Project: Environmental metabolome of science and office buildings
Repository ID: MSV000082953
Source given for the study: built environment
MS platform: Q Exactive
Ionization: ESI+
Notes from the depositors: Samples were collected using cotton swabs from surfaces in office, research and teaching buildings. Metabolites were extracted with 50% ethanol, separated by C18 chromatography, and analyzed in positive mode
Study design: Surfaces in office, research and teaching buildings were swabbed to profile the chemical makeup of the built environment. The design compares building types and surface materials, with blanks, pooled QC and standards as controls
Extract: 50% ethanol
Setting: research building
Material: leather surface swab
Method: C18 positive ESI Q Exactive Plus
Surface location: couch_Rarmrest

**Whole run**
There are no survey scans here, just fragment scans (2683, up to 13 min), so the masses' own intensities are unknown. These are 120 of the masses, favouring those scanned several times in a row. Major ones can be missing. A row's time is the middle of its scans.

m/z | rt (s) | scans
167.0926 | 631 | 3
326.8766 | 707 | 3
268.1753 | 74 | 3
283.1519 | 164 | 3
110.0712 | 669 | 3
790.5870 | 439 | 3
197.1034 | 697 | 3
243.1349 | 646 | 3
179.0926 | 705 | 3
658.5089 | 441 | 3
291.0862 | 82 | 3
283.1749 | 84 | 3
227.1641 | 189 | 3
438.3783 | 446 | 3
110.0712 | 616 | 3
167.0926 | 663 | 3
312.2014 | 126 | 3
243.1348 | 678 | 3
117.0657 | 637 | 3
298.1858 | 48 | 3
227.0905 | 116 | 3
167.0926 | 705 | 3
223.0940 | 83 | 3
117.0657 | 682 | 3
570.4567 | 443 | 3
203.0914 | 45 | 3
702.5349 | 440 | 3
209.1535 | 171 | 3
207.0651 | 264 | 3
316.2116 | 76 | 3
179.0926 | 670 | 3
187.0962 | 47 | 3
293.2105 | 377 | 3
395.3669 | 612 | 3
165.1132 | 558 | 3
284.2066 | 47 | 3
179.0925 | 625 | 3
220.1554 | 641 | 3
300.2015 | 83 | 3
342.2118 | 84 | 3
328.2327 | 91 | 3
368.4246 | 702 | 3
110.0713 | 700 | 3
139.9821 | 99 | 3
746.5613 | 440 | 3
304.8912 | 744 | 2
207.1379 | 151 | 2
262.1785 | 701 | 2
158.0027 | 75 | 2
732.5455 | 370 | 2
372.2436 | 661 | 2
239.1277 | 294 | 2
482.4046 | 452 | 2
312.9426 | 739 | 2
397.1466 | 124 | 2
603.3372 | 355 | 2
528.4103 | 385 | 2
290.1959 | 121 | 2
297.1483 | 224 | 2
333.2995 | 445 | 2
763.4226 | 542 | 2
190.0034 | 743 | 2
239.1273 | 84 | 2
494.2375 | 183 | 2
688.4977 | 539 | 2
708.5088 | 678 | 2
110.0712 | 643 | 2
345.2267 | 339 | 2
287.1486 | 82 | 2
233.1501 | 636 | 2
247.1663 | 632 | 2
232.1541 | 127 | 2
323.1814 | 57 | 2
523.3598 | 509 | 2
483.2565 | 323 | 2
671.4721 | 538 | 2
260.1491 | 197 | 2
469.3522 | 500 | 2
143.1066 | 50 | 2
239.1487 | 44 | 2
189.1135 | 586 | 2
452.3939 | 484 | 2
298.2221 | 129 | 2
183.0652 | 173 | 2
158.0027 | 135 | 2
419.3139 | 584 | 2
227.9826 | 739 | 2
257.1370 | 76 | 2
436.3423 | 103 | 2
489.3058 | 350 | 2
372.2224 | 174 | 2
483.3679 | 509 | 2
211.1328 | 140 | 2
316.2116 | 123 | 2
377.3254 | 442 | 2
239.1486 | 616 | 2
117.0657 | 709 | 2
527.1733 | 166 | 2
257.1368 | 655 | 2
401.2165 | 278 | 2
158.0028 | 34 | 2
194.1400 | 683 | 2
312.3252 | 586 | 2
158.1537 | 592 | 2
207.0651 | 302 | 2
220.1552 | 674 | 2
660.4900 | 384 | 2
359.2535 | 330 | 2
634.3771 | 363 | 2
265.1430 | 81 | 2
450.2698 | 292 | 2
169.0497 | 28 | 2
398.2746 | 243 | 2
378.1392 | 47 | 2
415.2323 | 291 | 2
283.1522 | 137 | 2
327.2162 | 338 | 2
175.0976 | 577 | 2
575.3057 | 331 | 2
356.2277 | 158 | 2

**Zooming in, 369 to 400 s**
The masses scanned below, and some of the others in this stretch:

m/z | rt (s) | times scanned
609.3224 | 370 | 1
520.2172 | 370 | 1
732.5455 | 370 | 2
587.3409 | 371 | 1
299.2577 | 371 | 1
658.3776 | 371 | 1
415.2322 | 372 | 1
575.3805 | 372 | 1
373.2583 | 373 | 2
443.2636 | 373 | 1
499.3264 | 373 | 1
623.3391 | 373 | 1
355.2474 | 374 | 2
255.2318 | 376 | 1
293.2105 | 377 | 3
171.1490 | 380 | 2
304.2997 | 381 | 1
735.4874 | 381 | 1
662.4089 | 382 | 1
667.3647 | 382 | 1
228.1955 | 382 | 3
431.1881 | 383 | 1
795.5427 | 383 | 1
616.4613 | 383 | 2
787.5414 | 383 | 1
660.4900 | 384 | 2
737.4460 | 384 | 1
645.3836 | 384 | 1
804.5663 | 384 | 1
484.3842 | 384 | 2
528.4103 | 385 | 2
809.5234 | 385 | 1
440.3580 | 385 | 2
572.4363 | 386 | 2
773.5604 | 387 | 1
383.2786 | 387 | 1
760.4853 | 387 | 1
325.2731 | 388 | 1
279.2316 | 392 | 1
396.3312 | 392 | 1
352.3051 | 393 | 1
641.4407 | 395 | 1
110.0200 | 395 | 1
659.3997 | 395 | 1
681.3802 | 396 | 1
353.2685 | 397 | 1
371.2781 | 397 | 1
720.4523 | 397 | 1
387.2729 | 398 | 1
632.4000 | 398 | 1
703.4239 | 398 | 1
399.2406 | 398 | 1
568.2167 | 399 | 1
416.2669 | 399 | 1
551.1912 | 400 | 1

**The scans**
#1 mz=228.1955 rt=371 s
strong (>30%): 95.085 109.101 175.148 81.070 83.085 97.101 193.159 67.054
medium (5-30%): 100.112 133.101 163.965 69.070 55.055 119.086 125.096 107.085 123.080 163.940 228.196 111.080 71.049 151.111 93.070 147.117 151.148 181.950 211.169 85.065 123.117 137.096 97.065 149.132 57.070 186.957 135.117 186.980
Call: Ion formula C13H26NO2+; adduct and structure open. Class: Fatty Acyls.
Annotated peaks:
- 55.055 C4H7+ (loss of C9H19NO2)
- 57.070 C4H9+ (loss of C9H17NO2)
- 67.054 C5H7+ (loss of C8H19NO2)
- 69.070 C5H9+ (loss of C8H17NO2)
- 71.049 C4H7O+ (loss of C9H19NO)
- 81.070 C6H9+ (loss of C7H17NO2)
- 83.085 C6H11+ (loss of C7H15NO2)
- 85.065 C5H9O+ (loss of C8H17NO)
- 93.070 C7H9+
- 95.085 C7H11+ (loss of C6H15NO2)
- 97.065 C6H9O+ (loss of C7H17NO)
- 97.101 C7H13+ (loss of C6H13NO2)
- 100.112 C6H14N+ (loss of C7H12O2)
- 107.085 C8H11+
- 109.101 C8H13+ (loss of C5H13NO2)
- 111.080 C7H11O+ (loss of C6H15NO)
- 119.086 C9H11+
- 123.080 C8H11O+
- 123.117 C9H15+ (loss of C4H11NO2)
- 125.096 C8H13O+ (loss of C5H13NO)
- 133.101 C10H13+
- 135.117 C10H15+
- 147.117 C11H15+
- 149.132 C11H17+
- 151.111 C10H15O+
- 151.148 C11H19+ (loss of C2H7NO2)
- 175.148 C13H19+ (loss of 2 H2O + NH3)
- 193.159 C13H21O+ (loss of H2O + NH3)
- 211.169 C13H23O2+ (loss of NH3)
- 228.196 precursor

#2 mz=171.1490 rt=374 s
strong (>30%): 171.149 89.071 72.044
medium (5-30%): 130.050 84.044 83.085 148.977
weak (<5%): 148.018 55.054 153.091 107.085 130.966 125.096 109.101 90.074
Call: Likely formula C9H18N2O ([M+H]+, ion C9H19N2O+).
Candidates for C9H18N2O [M+H]+, with the chance of each:
- 3-Cyclohexyl-1,1-dimethylurea, CN(C)C(=O)NC1CCCCC1, p=0.14
- other, p=0.86
Annotated peaks:
- 55.054 C4H7+ (loss of C5H12N2O)
- 72.044 C3H6NO+ (loss of C6H13N)
- 83.085 C6H11+ (loss of C3H8N2O)
- 84.044 C4H6NO+ (loss of C5H13N)
- 89.071 C3H9N2O+ (loss of C6H10)
- 107.085 C8H11+
- 171.149 precursor

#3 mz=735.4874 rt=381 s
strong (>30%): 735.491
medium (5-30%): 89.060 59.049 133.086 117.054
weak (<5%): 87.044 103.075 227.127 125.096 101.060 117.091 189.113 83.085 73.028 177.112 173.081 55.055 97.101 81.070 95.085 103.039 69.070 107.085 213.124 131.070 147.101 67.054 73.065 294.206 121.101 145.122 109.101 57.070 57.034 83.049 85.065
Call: Ranked ion formulas (unconfirmed): C38H71O13+ 0.58. Top candidate: [M+H]+ of C38H70O13. Assuming C38H71O13+: assigned ions: 227.127 C12H19O4+, 189.113 C9H17O4+, 177.112 C8H17O4+, 173.081 C8H13O4+, 147.101 C7H15O3+, 145.122 C8H17O2+, 133.086 C6H13O3+, 131.070 C6H11O3+, 125.096 C8H13O+, 121.101 C9H13+, 117.091 C6H13O2+, 117.054 C5H9O3+, 109.101 C8H13+, 107.085 C8H11+, 103.075 C5H11O2+, 103.039 C4H7O3+, 101.060 C5H9O2+, 97.101 C7H13+, 95.085 C7H11+, 89.060 C4H9O2+, 87.044 C4H7O2+, 85.065 C5H9O+, 83.085 C6H11+, 83.049 C5H7O+, 81.070 C6H9+, 73.065 C4H9O+, 73.028 C3H5O2+, 69.070 C5H9+, 67.054 C5H7+, 59.049 C3H7O+, 57.070 C4H9+, 57.034 C3H5O+, 55.055 C4H7+.

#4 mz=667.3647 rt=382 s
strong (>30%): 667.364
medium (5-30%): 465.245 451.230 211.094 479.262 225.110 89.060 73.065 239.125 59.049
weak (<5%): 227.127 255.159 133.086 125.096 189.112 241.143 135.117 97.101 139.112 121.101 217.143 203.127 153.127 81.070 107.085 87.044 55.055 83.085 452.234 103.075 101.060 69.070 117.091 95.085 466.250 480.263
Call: Ion formula probably C33H56NaO12+. Another ion of the same compound would help confirm this.
Annotated peaks:
- 55.055 C4H7+
- 59.049 C3H7O+
- 69.070 C5H9+
- 73.065 C4H9O+
- 81.070 C6H9+
- 83.085 C6H11+
- 87.044 C4H7O2+
- 89.060 C4H9O2+
- 95.085 C7H11+
- 97.101 C7H13+
- 101.060 C5H9O2+
- 103.075 C5H11O2+
- 107.085 C8H11+
- 117.091 C6H13O2+
- 121.101 C9H13+
- 125.096 C8H13O+
- 133.086 C6H13O3+
- 135.117 C10H15+
- 139.112 C9H15O+
- 153.127 C10H17O+
- 189.112 C9H17O4+
- 203.127 C10H19O4+
- 211.094 C9H16NaO4+
- 217.143 C11H21O4+
- 225.110 C10H18NaO4+
- 227.127 C12H19O4+
- 239.125 C11H20NaO4+
- 241.143 C13H21O4+
- 255.159 C14H23O4+
- 451.230 C22H36NaO8+
- 465.245 C23H38NaO8+
- 667.364 precursor

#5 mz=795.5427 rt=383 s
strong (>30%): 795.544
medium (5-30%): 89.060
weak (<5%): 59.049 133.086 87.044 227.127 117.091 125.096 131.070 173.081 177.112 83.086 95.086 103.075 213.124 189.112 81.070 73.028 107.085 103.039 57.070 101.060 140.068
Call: [M+Na]+ of C39H80O14; best candidate, uncertain: CC(O)COC(C)COC(C)COC(C)COC(C)COC(C)COC(C)COC(C)COC(C)COC(C)COC(C)COC(C)COC(C)CO. Another ion of the same compound would help confirm this.
Annotated peaks:
- 57.070 C4H9+
- 59.049 C3H7O+
- 73.028 C3H5O2+
- 81.070 C6H9+
- 83.086 C6H11+
- 87.044 C4H7O2+
- 89.060 C4H9O2+
- 95.086 C7H11+
- 101.060 C5H9O2+
- 103.039 C4H7O3+
- 103.075 C5H11O2+
- 107.085 C8H11+
- 117.091 C6H13O2+
- 125.096 C8H13O+
- 131.070 C6H11O3+
- 133.086 C6H13O3+
- 173.081 C8H13O4+
- 177.112 C8H17O4+
- 189.112 C9H17O4+
- 227.127 C12H19O4+
- 795.544 precursor

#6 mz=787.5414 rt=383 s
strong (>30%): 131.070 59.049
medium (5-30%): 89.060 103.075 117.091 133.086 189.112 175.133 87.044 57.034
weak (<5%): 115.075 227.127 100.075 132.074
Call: By mass alone: 133.086 C6H13O3+, 131.070 C6H11O3+, 117.091 C6H13O2+, 103.075 C5H11O2+, 89.060 C4H9O2+, 87.044 C4H7O2+, 59.049 C3H7O+, 57.034 C3H5O+. Often a marker: 89.060 (polyethylene glycol unit); isomers are possible.

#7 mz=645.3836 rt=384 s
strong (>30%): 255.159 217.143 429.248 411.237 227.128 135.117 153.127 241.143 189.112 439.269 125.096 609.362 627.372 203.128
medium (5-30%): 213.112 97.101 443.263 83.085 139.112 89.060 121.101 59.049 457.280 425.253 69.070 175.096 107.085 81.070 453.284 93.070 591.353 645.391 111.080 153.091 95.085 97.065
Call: Ion formula probably C33H57O12+.
Annotated peaks:
- 59.049 C3H7O+
- 69.070 C5H9+
- 81.070 C6H9+
- 83.085 C6H11+
- 89.060 C4H9O2+
- 93.070 C7H9+
- 95.085 C7H11+
- 97.065 C6H9O+
- 97.101 C7H13+
- 107.085 C8H11+
- 111.080 C7H11O+
- 121.101 C9H13+
- 125.096 C8H13O+
- 135.117 C10H15+
- 139.112 C9H15O+
- 153.091 C9H13O2+
- 153.127 C10H17O+
- 175.096 C8H15O4+
- 189.112 C9H17O4+
- 203.128 C10H19O4+
- 213.112 C11H17O4+
- 217.143 C11H21O4+
- 227.128 C12H19O4+
- 241.143 C13H21O4+
- 255.159 C14H23O4+
- 411.237 C22H35O7+
- 425.253 C23H37O7+
- 429.248 C22H37O8+
- 439.269 C24H39O7+
- 443.263 C23H39O8+
- 453.284 C25H41O7+ (loss of C8H16O5)
- 457.280 C24H41O8+ (loss of C9H16O4)
- 591.353 C33H51O9+ (loss of 3 H2O)
- 609.362 C33H53O10+ (loss of 2 H2O)
- 627.372 C33H55O11+ (loss of H2O)
- 645.391 precursor

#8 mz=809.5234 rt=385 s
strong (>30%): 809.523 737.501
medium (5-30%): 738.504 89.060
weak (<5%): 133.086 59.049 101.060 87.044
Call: By mass alone: 133.086 C6H13O3+, 101.060 C5H9O2+, 89.060 C4H9O2+, 59.049 C3H7O+. Often a marker: 89.060 (polyethylene glycol unit); isomers are possible.

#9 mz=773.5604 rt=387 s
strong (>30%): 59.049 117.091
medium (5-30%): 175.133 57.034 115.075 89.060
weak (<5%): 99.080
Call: Appears at about the same time as scan 5, and together they fit one molecule, C39H80O14, as [M+Na]+ there and [M+H]+ here. The ion is then C39H81O14+.
Annotated peaks:
- 57.034 C3H5O+
- 59.049 C3H7O+
- 89.060 C4H9O2+
- 115.075 C6H11O2+
- 117.091 C6H13O2+
- 175.133 C9H19O3+

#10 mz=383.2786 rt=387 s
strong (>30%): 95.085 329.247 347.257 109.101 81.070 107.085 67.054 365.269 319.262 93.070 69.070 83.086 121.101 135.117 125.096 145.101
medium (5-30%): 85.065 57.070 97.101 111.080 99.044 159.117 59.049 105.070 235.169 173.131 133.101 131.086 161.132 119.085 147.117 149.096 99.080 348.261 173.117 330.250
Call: Ion formula C22H39O5+; adduct and structure open.
Annotated peaks:
- 57.070 C4H9+
- 59.049 C3H7O+
- 67.054 C5H7+
- 69.070 C5H9+
- 81.070 C6H9+
- 83.086 C6H11+
- 85.065 C5H9O+
- 93.070 C7H9+
- 95.085 C7H11+
- 97.101 C7H13+
- 99.044 C5H7O2+
- 99.080 C6H11O+
- 105.070 C8H9+
- 107.085 C8H11+
- 109.101 C8H13+
- 111.080 C7H11O+
- 119.085 C9H11+
- 121.101 C9H13+
- 125.096 C8H13O+
- 131.086 C10H11+
- 133.101 C10H13+
- 135.117 C10H15+
- 145.101 C11H13+
- 147.117 C11H15+
- 149.096 C10H13O+
- 159.117 C12H15+
- 161.132 C12H17+
- 173.117 C9H17O3+
- 235.169 C15H23O2+ (loss of C7H16O3)
- 319.262 C21H35O2+ (loss of CH2O2 + H2O)
- 329.247 C22H33O2+ (loss of 3 H2O)
- 347.257 C22H35O3+ (loss of 2 H2O)
- 365.269 C22H37O4+ (loss of H2O)

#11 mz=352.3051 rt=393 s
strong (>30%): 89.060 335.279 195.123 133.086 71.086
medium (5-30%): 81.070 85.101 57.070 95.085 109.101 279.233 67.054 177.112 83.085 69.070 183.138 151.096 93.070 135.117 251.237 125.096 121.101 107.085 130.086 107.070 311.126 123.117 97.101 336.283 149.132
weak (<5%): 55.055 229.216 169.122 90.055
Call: Likely formula C18H38O5 ([M+NH4]+, ion C18H42NO5+). Class: Organooxygen compounds.
Candidates for C18H38O5 [M+NH4]+, with the chance of each:
- 2-[2-[2-(2-decoxyethoxy)ethoxy]ethoxy]ethanol, CCCCCCCCCCOCCOCCOCCOCCO, p=0.43
- 2-[2-[2-[2-(8-methylnonoxy)ethoxy]ethoxy]ethoxy]ethanol, CC(C)CCCCCCCOCCOCCOCCOCCO, p=0.06
- other, p=0.51
Annotated peaks:
- 55.055 C4H7+
- 57.070 C4H9+
- 67.054 C5H7+
- 69.070 C5H9+
- 71.086 C5H11+
- 81.070 C6H9+
- 83.085 C6H11+
- 85.101 C6H13+
- 93.070 C7H9+
- 95.085 C7H11+
- 97.101 C7H13+
- 107.070 C4H11O3+
- 107.085 C8H11+
- 109.101 C8H13+
- 121.101 C9H13+
- 123.117 C9H15+
- 125.096 C8H13O+
- 135.117 C10H15+
- 149.132 C11H17+
- 151.096 C6H15O4+
- 169.122 C10H17O2+
- 183.138 C11H19O2+
- 195.123 C8H19O5+ (loss of C10H23N)
- 251.237 C17H31O+
- 335.279 C18H39O5+ (loss of NH3)

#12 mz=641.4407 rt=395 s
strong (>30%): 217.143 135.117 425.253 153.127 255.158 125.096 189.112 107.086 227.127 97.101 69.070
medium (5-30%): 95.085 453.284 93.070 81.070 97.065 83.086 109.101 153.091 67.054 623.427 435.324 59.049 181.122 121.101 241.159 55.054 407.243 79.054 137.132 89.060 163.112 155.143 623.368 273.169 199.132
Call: Ion formula probably C39H61O7+. Another ion of the same compound would help confirm this.
Annotated peaks:
- 55.054 C4H7+
- 59.049 C3H7O+
- 67.054 C5H7+
- 69.070 C5H9+
- 79.054 C6H7+
- 81.070 C6H9+
- 83.086 C6H11+
- 93.070 C7H9+
- 95.085 C7H11+
- 97.065 C6H9O+
- 97.101 C7H13+
- 107.086 C8H11+
- 109.101 C8H13+
- 121.101 C9H13+
- 125.096 C8H13O+
- 135.117 C10H15+
- 137.132 C10H17+
- 153.091 C9H13O2+
- 153.127 C10H17O+
- 155.143 C10H19O+
- 163.112 C11H15O+
- 181.122 C11H17O2+
- 189.112 C9H17O4+
- 199.132 C11H19O3+
- 217.143 C11H21O4+
- 227.127 C12H19O4+
- 241.159 C17H21O+
- 273.169 C14H25O5+
- 407.243 C23H35O6+
- 425.253 C23H37O7+
- 435.324 C30H43O2+
- 453.284 C25H41O7+ (loss of C14H20)

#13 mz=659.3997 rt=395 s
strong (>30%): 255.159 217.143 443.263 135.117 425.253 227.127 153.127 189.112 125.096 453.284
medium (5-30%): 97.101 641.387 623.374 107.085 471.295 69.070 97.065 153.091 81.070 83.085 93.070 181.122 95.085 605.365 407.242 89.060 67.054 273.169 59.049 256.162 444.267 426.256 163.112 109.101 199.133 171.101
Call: Ion formula probably C34H59O12+.
Annotated peaks:
- 59.049 C3H7O+
- 67.054 C5H7+
- 69.070 C5H9+
- 81.070 C6H9+
- 83.085 C6H11+
- 89.060 C4H9O2+
- 93.070 C7H9+
- 95.085 C7H11+
- 97.065 C6H9O+
- 97.101 C7H13+
- 107.085 C8H11+
- 109.101 C8H13+
- 125.096 C8H13O+
- 135.117 C10H15+
- 153.091 C9H13O2+
- 153.127 C10H17O+
- 163.112 C11H15O+
- 171.101 C9H15O3+
- 181.122 C11H17O2+
- 189.112 C9H17O4+
- 199.133 C11H19O3+
- 217.143 C11H21O4+
- 227.127 C12H19O4+
- 255.159 C14H23O4+
- 273.169 C14H25O5+
- 407.242 C23H35O6+
- 425.253 C23H37O7+
- 443.263 C23H39O8+
- 453.284 C25H41O7+
- 471.295 C25H43O8+ (loss of C9H16O4)
- 641.387 C34H57O11+ (loss of H2O)

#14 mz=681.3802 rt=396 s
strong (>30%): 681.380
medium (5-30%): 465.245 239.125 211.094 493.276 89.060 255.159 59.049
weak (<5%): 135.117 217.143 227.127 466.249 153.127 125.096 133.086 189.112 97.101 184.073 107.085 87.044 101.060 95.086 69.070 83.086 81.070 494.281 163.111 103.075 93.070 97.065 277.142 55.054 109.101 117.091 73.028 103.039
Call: Ion formula probably C34H58NaO12+. Another ion of the same compound would help confirm this.
Annotated peaks:
- 55.054 C4H7+
- 59.049 C3H7O+
- 69.070 C5H9+
- 73.028 C3H5O2+
- 81.070 C6H9+
- 83.086 C6H11+
- 87.044 C4H7O2+
- 89.060 C4H9O2+
- 93.070 C7H9+
- 95.086 C7H11+
- 97.065 C6H9O+
- 97.101 C7H13+
- 101.060 C5H9O2+
- 103.075 C5H11O2+
- 107.085 C8H11+
- 109.101 C8H13+
- 117.091 C6H13O2+
- 125.096 C8H13O+
- 133.086 C6H13O3+
- 135.117 C10H15+
- 153.127 C10H17O+
- 163.111 C11H15O+
- 189.112 C9H17O4+
- 211.094 C9H16NaO4+
- 217.143 C11H21O4+
- 227.127 C12H19O4+
- 239.125 C11H20NaO4+
- 255.159 C14H23O4+
- 277.142 C14H22NaO4+
- 465.245 C23H38NaO8+
- 493.276 C25H42NaO8+ (loss of C9H16O4)
- 681.380 precursor

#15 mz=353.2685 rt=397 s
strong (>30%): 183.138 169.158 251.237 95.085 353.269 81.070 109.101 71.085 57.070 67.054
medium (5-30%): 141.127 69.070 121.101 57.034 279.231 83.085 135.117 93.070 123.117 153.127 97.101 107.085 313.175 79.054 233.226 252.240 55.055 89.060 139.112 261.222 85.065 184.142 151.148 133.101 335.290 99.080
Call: Ion formula C21H37O4+; adduct and structure open.
Annotated peaks:
- 55.055 C4H7+
- 57.034 C3H5O+
- 57.070 C4H9+
- 67.054 C5H7+
- 69.070 C5H9+
- 71.085 C5H11+
- 79.054 C6H7+
- 81.070 C6H9+
- 83.085 C6H11+
- 85.065 C5H9O+
- 93.070 C7H9+
- 95.085 C7H11+
- 97.101 C7H13+
- 99.080 C6H11O+
- 107.085 C8H11+
- 109.101 C8H13+
- 121.101 C9H13+
- 123.117 C9H15+
- 133.101 C10H13+
- 135.117 C10H15+
- 139.112 C9H15O+
- 141.127 C9H17O+
- 151.148 C11H19+
- 153.127 C10H17O+
- 169.158 C11H21O+ (loss of C10H16O3)
- 183.138 C11H19O2+ (loss of C10H18O2)
- 233.226 C17H29+ (loss of C4H8O4)
- 251.237 C17H31O+ (loss of C4H6O3)
- 261.222 C18H29O+ (loss of C3H8O3)
- 279.231 C18H31O2+ (loss of C3H6O2)
- 353.269 precursor

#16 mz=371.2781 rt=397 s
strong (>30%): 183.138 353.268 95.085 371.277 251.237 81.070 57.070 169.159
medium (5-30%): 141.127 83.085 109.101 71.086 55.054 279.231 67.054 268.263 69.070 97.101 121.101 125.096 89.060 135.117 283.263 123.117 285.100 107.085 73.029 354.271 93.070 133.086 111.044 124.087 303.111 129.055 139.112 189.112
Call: Tentatively the lipid MG 18:2;O (C21H38O5, [M+H]+).
Annotated peaks:
- 55.054 C4H7+
- 57.070 C4H9+
- 67.054 C5H7+
- 69.070 C5H9+
- 71.086 C5H11+
- 73.029 C3H5O2+
- 81.070 C6H9+
- 83.085 C6H11+
- 93.070 C7H9+
- 95.085 C7H11+
- 97.101 C7H13+
- 107.085 C8H11+
- 109.101 C8H13+
- 111.044 C6H7O2+
- 121.101 C9H13+
- 123.117 C9H15+
- 125.096 C8H13O+
- 129.055 C6H9O3+
- 135.117 C10H15+
- 139.112 C9H15O+
- 141.127 C9H17O+
- 169.159 C11H21O+
- 183.138 C11H19O2+ (loss of C10H20O3)
- 189.112 C9H17O4+ (loss of C12H22O)
- 251.237 C17H31O+ (loss of C4H8O4)
- 279.231 C18H31O2+ (loss of C3H8O3)
- 283.263 C18H35O2+ (loss of C3H4O3)
- 353.268 C21H37O4+ (loss of H2O)
- 371.277 precursor

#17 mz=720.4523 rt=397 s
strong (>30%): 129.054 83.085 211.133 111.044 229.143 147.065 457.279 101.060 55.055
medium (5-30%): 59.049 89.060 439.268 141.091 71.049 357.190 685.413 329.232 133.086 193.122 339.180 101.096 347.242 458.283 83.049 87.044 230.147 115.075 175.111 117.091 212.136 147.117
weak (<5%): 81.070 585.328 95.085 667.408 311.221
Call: Likely formula C36H62O13 ([M+NH4]+, ion C36H66NO13+).
Candidates for C36H62O13 [M+NH4]+, with the chance of each:
- O=C(O)CCCCC(=O)OCCCCCCOC(=O)CCCCC(=O)OCCCCCCOC(=O)CCCCC(=O)OCCCCCCO (in silico), p=0.12
- other, p=0.88
Annotated peaks:
- 55.055 C4H7+
- 59.049 C3H7O+
- 71.049 C4H7O+
- 81.070 C6H9+
- 83.049 C5H7O+
- 83.085 C6H11+
- 87.044 C4H7O2+
- 89.060 C4H9O2+
- 95.085 C7H11+
- 101.060 C5H9O2+
- 101.096 C6H13O+
- 111.044 C6H7O2+
- 115.075 C6H11O2+
- 117.091 C6H13O2+
- 129.054 C6H9O3+
- 133.086 C6H13O3+
- 141.091 C8H13O2+
- 147.065 C6H11O4+
- 147.117 C11H15+
- 175.111 C12H15O+
- 193.122 C12H17O2+
- 211.133 C12H19O3+
- 229.143 C12H21O4+
- 311.221 C18H31O4+
- 329.232 C18H33O5+
- 339.180 C18H27O6+
- 347.242 C18H35O6+
- 357.190 C18H29O7+
- 439.268 C24H39O7+
- 457.279 C24H41O8+
- 685.413 C36H61O12+ (loss of H2O + NH3)

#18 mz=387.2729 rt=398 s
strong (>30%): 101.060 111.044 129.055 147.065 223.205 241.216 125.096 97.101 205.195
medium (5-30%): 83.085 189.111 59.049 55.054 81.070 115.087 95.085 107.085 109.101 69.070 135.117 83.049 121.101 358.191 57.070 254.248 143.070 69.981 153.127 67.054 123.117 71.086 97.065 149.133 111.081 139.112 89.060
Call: Likely formula C21H38O6 ([M+H]+, ion C21H39O6+). Class: Fatty Acyls.
Annotated peaks:
- 55.054 C4H7+
- 57.070 C4H9+
- 59.049 C3H7O+
- 67.054 C5H7+
- 69.070 C5H9+
- 71.086 C5H11+
- 81.070 C6H9+
- 83.049 C5H7O+
- 83.085 C6H11+
- 95.085 C7H11+
- 97.065 C6H9O+
- 97.101 C7H13+
- 101.060 C5H9O2+
- 107.085 C8H11+
- 109.101 C8H13+
- 111.044 C6H7O2+
- 111.081 C7H11O+
- 121.101 C9H13+
- 123.117 C9H15+
- 125.096 C8H13O+
- 129.055 C6H9O3+
- 135.117 C10H15+
- 139.112 C9H15O+
- 143.070 C7H11O3+
- 147.065 C6H11O4+
- 149.133 C11H17+
- 153.127 C10H17O+
- 189.111 C9H17O4+ (loss of C12H22O2)
- 205.195 C15H25+ (loss of C6H14O6)
- 223.205 C15H27O+ (loss of C6H12O5)
- 241.216 C15H29O2+ (loss of C6H10O4)

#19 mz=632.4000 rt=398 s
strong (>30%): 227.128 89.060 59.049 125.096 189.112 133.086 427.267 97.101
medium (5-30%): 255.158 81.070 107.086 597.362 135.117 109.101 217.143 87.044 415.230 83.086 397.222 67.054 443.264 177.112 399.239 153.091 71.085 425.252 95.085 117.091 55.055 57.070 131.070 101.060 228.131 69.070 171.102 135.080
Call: Likely formula C32H54O11 ([M+NH4]+, ion C32H58NO11+).
Annotated peaks:
- 55.055 C4H7+
- 57.070 C4H9+
- 59.049 C3H7O+
- 67.054 C5H7+
- 69.070 C5H9+
- 71.085 C5H11+
- 81.070 C6H9+
- 83.086 C6H11+
- 87.044 C4H7O2+
- 89.060 C4H9O2+
- 95.085 C7H11+
- 97.101 C7H13+
- 101.060 C5H9O2+
- 107.086 C8H11+
- 109.101 C8H13+
- 117.091 C6H13O2+
- 125.096 C8H13O+
- 131.070 C6H11O3+
- 133.086 C6H13O3+
- 135.080 C9H11O+
- 135.117 C10H15+
- 153.091 C9H13O2+
- 171.102 C9H15O3+
- 177.112 C8H17O4+
- 189.112 C9H17O4+
- 217.143 C11H21O4+
- 227.128 C12H19O4+
- 255.158 C14H23O4+
- 397.222 C21H33O7+
- 399.239 C21H35O7+
- 425.252 C23H37O7+
- 427.267 C23H39O7+
- 443.264 C23H39O8+ (loss of C9H19NO3)
- 597.362 C32H53O10+ (loss of H2O + NH3)

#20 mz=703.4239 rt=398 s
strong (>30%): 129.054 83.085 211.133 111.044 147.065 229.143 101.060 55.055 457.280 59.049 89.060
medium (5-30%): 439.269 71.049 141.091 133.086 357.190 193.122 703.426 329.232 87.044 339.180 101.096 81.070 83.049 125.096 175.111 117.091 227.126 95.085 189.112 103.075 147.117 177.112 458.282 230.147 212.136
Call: Elutes with scan 17, and together they fit one molecule, C36H62O13, as [M+NH4]+ there and [M+H]+ here. So this ion is probably C36H63O13+.
Annotated peaks:
- 55.055 C4H7+
- 59.049 C3H7O+
- 71.049 C4H7O+
- 81.070 C6H9+
- 83.049 C5H7O+
- 83.085 C6H11+
- 87.044 C4H7O2+
- 89.060 C4H9O2+
- 95.085 C7H11+
- 101.060 C5H9O2+
- 101.096 C6H13O+
- 103.075 C5H11O2+
- 111.044 C6H7O2+
- 117.091 C6H13O2+
- 125.096 C8H13O+
- 129.054 C6H9O3+
- 133.086 C6H13O3+
- 141.091 C8H13O2+
- 147.065 C6H11O4+
- 147.117 C11H15+
- 175.111 C12H15O+
- 177.112 C8H17O4+
- 189.112 C9H17O4+
- 193.122 C12H17O2+
- 211.133 C12H19O3+
- 229.143 C12H21O4+
- 329.232 C18H33O5+
- 339.180 C18H27O6+
- 357.190 C18H29O7+
- 439.269 C24H39O7+
- 457.280 C24H41O8+
- 703.426 precursor

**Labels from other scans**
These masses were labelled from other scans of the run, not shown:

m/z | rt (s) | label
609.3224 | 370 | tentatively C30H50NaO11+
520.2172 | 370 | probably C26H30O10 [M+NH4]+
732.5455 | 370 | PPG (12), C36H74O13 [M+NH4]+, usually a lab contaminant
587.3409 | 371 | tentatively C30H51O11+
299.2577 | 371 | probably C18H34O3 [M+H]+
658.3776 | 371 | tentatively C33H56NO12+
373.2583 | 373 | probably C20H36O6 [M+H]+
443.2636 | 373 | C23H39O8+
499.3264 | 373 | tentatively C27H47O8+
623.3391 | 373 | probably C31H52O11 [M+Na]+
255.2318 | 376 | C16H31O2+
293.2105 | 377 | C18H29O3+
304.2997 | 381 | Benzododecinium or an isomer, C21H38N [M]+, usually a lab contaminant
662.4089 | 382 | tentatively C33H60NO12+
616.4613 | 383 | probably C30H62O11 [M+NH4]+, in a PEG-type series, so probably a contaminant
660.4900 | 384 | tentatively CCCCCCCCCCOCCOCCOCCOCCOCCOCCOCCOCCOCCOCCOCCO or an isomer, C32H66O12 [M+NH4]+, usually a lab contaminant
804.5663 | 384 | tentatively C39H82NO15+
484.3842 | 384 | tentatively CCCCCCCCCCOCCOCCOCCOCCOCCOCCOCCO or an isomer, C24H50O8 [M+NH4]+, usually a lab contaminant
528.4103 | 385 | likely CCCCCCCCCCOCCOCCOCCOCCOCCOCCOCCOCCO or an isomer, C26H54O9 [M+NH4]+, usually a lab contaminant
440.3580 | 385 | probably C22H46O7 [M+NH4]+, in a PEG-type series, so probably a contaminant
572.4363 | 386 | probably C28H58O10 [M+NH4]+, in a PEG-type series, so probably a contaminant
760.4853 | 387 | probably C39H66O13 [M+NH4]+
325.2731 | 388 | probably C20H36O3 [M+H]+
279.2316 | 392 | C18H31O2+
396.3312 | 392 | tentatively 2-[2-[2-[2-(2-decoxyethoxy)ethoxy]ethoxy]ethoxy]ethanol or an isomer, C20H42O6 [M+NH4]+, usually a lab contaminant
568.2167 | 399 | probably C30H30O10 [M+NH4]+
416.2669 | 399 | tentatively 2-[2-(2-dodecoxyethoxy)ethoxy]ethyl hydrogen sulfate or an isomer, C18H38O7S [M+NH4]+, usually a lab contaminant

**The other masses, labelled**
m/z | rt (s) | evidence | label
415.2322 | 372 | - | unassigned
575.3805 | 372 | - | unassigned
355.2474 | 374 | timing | probably [M+H-H2O]+ of the molecule that gives 373.2583 (C20H36O6)
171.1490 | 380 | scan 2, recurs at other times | probably C9H18N2O [M+H]+ (perhaps background, or a peak's tail)
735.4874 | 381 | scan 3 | unassigned
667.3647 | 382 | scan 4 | tentatively C33H56NaO12+
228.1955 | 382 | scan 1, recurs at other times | C13H26NO2+ (perhaps background, or a peak's tail)
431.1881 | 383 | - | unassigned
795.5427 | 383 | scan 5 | tentatively CC(O)COC(C)COC(C)COC(C)COC(C)COC(C)COC(C)COC(C)COC(C)COC(C)COC(C)COC(C)COC(C)CO, C39H80O14 [M+Na]+, usually a lab contaminant
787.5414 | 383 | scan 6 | unassigned
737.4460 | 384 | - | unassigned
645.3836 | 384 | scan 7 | tentatively C33H57O12+
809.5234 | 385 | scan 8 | unassigned
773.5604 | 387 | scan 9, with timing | probably [M+H]+ of the molecule that gives 795.5427 (C39H80O14), usually a lab contaminant
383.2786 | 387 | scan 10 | C22H39O5+
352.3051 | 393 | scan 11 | probably C18H38O5 [M+NH4]+, in a PEG-type series, so probably a contaminant
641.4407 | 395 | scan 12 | tentatively C39H61O7+
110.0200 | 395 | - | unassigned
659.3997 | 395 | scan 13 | tentatively C34H59O12+
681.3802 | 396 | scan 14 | tentatively C34H58NaO12+
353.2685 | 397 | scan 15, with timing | probably [M+H-H2O]+ of the molecule that gives 371.2781 (tentatively MG 18:2;O)
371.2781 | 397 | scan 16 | tentatively MG 18:2;O, C21H38O5 [M+H]+
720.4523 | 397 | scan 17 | probably C36H62O13 [M+NH4]+
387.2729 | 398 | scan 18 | probably C21H38O6 [M+H]+
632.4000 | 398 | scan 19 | probably C32H54O11 [M+NH4]+
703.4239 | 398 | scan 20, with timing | probably [M+H]+ of the molecule that gives 720.4523 (C36H62O13)
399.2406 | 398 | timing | probably [M+H]+ of the molecule that gives 416.2669 (C18H38O7S), usually a lab contaminant
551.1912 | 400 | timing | probably [M+H]+ of the molecule that gives 568.2167 (C30H30O10)

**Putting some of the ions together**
- At 373 s, 2 masses probably come from one molecule, C20H36O6: 373.2583 [M+H]+ and 355.2474 [M+H-H2O]+.
- At 383 s, 2 masses probably come from one molecule, tentatively CC(O)COC(C)COC(C)COC(C)COC(C)COC(C)COC(C)COC(C)COC(C)COC(C)COC(C)COC(C)COC(C)CO (C39H80O14), usually a lab contaminant: 795.5427 [M+Na]+ and 773.5604 [M+H]+.
- At 397 s, 2 masses probably come from one molecule, tentatively MG 18:2;O (C21H38O5): 371.2781 [M+H]+ and 353.2685 [M+H-H2O]+.
- At 397 s, 2 masses probably come from one molecule, C36H62O13: 720.4523 [M+NH4]+ and 703.4239 [M+H]+.
- At 399 s, 2 masses probably come from one molecule, C30H30O10: 568.2167 [M+NH4]+ and 551.1912 [M+H]+.
- At 399 s, 2 masses probably come from one molecule, tentatively 2-[2-(2-dodecoxyethoxy)ethoxy]ethyl hydrogen sulfate or an isomer (C18H38O7S), usually a lab contaminant: 416.2669 [M+NH4]+ and 399.2406 [M+H]+.